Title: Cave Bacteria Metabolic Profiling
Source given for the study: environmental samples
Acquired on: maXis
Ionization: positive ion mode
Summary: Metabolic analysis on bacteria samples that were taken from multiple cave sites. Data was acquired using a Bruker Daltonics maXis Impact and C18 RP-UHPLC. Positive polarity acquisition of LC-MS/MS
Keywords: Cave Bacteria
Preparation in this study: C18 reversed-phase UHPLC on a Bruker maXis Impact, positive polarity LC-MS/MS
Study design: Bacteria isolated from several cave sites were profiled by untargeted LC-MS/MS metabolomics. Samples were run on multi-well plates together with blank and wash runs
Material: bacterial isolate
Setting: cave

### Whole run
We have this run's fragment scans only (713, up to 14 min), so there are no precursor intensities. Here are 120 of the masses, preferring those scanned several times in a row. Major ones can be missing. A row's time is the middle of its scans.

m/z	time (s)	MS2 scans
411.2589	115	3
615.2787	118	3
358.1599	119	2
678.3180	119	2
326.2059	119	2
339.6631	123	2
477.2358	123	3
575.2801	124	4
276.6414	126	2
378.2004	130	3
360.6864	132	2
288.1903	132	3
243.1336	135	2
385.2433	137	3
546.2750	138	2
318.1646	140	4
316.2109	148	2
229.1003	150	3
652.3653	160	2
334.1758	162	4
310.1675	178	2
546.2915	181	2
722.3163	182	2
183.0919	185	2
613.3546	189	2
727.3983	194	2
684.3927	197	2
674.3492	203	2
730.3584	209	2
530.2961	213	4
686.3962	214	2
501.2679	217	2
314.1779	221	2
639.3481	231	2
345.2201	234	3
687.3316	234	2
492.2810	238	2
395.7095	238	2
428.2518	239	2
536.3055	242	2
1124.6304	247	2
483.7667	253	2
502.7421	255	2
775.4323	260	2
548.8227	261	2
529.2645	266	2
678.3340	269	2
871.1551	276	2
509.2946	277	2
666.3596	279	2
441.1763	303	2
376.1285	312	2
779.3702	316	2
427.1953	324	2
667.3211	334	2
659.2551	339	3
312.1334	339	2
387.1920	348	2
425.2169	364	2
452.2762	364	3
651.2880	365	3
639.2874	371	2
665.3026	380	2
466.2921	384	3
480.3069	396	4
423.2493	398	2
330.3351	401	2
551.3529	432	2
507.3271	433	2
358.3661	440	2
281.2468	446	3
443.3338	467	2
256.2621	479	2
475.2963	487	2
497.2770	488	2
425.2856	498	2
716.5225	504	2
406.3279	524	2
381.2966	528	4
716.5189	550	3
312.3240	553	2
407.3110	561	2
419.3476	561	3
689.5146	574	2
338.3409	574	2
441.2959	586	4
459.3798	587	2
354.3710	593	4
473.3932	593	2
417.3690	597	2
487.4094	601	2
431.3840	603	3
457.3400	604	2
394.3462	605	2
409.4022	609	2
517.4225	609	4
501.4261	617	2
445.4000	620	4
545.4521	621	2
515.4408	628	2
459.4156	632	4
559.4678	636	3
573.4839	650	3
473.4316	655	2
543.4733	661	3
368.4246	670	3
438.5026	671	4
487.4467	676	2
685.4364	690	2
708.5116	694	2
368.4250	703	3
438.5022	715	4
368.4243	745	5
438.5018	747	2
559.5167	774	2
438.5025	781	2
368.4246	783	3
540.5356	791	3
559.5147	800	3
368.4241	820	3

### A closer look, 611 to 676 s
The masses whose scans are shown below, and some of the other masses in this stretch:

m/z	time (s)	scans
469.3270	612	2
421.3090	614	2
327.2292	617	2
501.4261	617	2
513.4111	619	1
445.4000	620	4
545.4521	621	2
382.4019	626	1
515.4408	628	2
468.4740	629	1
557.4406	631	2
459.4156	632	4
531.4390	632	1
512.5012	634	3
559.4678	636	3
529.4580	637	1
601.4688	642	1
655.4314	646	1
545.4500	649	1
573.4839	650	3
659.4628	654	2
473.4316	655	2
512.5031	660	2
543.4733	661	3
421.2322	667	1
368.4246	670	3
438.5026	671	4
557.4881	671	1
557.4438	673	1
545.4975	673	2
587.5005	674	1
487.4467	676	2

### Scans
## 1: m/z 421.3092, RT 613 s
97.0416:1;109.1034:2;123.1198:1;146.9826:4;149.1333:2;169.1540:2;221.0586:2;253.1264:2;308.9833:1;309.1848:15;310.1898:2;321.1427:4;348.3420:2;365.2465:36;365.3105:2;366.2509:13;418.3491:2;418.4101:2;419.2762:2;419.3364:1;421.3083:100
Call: Losses from the precursor: C4H8 to 365.2465. Fragments with one fitting formula: 149.1333 C11H17+. No formula scored well. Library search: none.

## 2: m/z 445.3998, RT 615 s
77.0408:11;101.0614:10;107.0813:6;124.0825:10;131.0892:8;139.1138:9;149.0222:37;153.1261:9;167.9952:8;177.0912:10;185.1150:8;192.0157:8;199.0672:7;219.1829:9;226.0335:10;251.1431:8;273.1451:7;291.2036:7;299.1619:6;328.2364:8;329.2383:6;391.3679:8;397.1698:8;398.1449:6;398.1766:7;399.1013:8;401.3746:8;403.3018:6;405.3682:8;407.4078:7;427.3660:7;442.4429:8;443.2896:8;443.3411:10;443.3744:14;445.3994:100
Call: Losses from the precursor: 3 H2O to 391.3679. Fragments with one fitting formula: 101.0614 C5H9O2+. No formula scored well. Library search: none.

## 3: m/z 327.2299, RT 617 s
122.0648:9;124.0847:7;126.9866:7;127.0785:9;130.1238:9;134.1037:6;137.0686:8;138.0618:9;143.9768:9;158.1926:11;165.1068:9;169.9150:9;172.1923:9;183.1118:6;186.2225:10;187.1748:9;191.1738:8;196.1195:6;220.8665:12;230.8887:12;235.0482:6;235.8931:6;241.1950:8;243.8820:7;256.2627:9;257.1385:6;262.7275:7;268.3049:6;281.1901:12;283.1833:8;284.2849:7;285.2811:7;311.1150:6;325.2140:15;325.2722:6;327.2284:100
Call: Best ion formula, uncertain: C20H32NaO2+. This ion alone may not settle the call.

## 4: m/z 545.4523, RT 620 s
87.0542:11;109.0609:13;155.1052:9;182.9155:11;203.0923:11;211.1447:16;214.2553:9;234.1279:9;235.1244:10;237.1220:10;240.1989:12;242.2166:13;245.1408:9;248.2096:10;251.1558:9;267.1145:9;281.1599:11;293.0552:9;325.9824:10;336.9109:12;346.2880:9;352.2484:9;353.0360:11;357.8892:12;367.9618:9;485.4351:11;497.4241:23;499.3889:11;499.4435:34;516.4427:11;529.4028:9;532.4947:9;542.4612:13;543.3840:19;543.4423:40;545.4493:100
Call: Losses from the precursor: CH2O2 to 499.4435, C2H4O2 to 485.4351. Fragments with one fitting formula: 87.0542 C3H7N2O+. Formula candidates: C30H61N2O6+, score 0.31. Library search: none.

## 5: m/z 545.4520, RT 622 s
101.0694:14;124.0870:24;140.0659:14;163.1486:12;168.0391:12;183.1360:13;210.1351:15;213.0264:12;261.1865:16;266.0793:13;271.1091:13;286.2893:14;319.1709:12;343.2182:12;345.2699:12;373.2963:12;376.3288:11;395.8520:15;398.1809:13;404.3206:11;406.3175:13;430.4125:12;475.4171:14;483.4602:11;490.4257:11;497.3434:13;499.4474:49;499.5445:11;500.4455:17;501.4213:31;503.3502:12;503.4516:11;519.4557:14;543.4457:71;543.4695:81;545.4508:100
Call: Losses from the precursor: CH2O2 to 499.4474. Fragments with one fitting formula: 101.0694 C4H9N2O+. No formula scored well. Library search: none.

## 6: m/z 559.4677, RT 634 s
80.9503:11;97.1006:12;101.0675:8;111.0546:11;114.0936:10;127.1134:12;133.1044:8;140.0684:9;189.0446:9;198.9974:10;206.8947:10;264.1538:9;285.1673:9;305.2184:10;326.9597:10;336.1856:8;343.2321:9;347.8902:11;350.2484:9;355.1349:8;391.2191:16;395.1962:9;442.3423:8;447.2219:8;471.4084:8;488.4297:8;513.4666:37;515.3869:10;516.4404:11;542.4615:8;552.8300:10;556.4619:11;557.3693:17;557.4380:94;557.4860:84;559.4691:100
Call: Losses from the precursor: CH2O2 to 513.4666. Fragments with one fitting formula: 127.1134 C8H15O+, 97.1006 C7H13+. No formula scored well. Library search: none.

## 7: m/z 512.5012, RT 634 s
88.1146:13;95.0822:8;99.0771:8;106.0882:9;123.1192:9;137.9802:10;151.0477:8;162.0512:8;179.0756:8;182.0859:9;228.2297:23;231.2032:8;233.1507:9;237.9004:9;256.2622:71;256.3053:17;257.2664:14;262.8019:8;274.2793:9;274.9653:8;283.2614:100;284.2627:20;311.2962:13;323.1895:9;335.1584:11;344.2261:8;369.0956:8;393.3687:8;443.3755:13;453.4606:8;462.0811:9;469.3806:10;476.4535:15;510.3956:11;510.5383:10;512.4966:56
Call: Fragments with one fitting formula: 106.0882 C4H12NO2+. Formula candidates: C32H66NO3+, score 0.31. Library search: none.

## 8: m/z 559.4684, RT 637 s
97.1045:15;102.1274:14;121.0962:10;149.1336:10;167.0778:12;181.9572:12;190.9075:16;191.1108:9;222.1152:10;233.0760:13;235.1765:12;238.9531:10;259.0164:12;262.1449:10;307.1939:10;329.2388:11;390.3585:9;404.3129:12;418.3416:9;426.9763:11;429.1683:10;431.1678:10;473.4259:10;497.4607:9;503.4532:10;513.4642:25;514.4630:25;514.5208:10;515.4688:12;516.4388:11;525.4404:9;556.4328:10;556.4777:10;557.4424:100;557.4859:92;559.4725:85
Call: Losses from the precursor: CH2O2 to 513.4642. Fragments with one fitting formula: 149.1336 C11H17+, 102.1274 C6H16N+. No formula scored well. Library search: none.

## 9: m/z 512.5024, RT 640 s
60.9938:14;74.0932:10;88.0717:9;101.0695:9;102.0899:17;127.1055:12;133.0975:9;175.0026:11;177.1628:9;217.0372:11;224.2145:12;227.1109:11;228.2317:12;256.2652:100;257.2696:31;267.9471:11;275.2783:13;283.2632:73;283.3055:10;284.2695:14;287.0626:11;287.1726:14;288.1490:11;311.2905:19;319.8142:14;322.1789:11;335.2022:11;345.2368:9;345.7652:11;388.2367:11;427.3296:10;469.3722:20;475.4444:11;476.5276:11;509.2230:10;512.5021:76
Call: Best ion formula, uncertain: C32H66NO3+.

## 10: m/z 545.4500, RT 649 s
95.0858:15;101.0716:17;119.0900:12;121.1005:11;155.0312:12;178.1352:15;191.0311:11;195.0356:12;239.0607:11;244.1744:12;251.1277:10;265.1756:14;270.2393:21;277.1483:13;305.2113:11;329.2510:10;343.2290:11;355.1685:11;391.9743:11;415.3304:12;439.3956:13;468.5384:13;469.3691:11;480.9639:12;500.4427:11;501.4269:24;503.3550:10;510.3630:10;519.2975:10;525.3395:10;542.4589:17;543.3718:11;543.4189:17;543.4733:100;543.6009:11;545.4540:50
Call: Fragments with one fitting formula: 101.0716 C4H9N2O+. No formula scored well. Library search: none.

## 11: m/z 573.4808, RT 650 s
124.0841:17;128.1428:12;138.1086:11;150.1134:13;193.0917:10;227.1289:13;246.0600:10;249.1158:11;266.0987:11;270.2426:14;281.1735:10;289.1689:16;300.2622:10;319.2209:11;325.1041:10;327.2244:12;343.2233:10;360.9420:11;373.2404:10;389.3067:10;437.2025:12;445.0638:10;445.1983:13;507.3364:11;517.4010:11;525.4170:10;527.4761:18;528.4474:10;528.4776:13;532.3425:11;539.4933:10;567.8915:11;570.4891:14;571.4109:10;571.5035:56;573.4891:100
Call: Losses from the precursor: H2S to 539.4933, CH2O2 to 527.4761. Fragments with one fitting formula: 128.1428 C8H18N+. No formula scored well. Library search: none.

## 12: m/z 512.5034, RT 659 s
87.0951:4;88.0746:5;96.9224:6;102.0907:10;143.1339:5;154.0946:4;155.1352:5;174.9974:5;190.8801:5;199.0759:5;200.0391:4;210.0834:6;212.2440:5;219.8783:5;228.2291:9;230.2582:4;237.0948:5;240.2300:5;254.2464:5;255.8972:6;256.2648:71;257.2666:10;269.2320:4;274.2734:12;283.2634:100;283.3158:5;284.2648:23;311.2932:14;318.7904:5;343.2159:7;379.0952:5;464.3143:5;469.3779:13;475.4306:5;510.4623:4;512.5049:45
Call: Best ion formula, uncertain: C32H66NO3+. A better scan would help confirm this.
Assigned peaks:
  88.0746 C4H10NO+
  102.0907 C5H12NO+
  240.2300 C15H30NO+
  254.2464 C16H32NO+
  256.2648 C16H34NO+
  274.2734 C16H36NO2+
  283.2634 C18H35O2+
  311.2932 C20H39O2+
  512.5049 precursor

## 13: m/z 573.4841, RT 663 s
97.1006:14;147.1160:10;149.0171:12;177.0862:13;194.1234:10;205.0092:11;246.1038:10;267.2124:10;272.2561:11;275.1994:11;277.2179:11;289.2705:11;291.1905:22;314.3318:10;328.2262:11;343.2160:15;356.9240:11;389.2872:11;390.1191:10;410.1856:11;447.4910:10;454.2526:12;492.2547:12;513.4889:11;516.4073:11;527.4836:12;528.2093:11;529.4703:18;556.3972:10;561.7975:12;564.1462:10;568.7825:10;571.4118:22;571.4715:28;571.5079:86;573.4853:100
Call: Losses from the precursor: CH2O2 to 527.4836. Fragments with one fitting formula: 97.1006 C7H13+. No formula scored well. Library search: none.

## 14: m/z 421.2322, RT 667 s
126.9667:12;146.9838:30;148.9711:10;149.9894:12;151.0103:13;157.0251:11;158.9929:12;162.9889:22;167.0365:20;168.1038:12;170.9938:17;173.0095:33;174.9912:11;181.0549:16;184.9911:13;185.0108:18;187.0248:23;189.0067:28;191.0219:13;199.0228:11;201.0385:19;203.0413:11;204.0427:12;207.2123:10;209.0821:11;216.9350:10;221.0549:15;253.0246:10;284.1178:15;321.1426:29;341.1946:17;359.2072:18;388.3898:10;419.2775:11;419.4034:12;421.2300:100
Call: Best ion formula, uncertain: C18H39NaO7P+.

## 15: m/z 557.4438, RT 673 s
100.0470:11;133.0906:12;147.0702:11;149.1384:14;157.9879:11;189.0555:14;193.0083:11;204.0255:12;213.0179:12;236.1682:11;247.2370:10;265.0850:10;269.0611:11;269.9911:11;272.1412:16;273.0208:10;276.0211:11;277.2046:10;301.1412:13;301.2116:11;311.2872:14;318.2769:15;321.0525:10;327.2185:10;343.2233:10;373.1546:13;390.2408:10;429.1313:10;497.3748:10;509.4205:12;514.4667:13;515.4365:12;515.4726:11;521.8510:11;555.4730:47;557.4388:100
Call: Losses from the precursor: C2H2O to 515.4365. Fragments with one fitting formula: 149.1384 C5H17N4O+. No formula scored well. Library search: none.

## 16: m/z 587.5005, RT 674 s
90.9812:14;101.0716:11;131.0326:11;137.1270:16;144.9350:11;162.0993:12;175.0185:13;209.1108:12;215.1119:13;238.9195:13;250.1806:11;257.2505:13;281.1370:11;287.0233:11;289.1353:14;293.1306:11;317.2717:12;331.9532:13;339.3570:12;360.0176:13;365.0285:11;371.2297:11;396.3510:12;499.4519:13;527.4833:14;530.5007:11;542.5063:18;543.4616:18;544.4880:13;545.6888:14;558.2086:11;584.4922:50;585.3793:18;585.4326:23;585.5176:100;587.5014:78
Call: Losses from the precursor: C2H4O2 to 527.4833. Fragments with one fitting formula: 101.0716 C4H9N2O+. No formula scored well. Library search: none.

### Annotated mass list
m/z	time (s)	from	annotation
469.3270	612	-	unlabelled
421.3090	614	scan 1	unlabelled
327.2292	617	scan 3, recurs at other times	tentatively C20H32NaO2+ (perhaps background, or a peak's tail)
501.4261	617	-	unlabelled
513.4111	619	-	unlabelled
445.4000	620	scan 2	unlabelled
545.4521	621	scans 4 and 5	unlabelled
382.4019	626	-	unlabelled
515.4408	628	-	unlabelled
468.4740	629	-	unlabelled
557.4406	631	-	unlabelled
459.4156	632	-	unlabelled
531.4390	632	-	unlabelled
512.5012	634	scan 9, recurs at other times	tentatively C32H66NO3+ (perhaps background, or a peak's tail)
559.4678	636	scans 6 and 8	unlabelled
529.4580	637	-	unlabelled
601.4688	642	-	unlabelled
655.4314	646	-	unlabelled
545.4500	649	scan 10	unlabelled
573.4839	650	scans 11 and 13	unlabelled
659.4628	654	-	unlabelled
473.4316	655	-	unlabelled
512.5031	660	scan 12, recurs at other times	tentatively C32H66NO3+ (perhaps background, or a peak's tail)
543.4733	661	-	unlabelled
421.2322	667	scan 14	tentatively C18H39NaO7P+
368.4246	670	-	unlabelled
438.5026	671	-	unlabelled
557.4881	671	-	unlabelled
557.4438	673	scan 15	unlabelled
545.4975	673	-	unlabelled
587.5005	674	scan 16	unlabelled
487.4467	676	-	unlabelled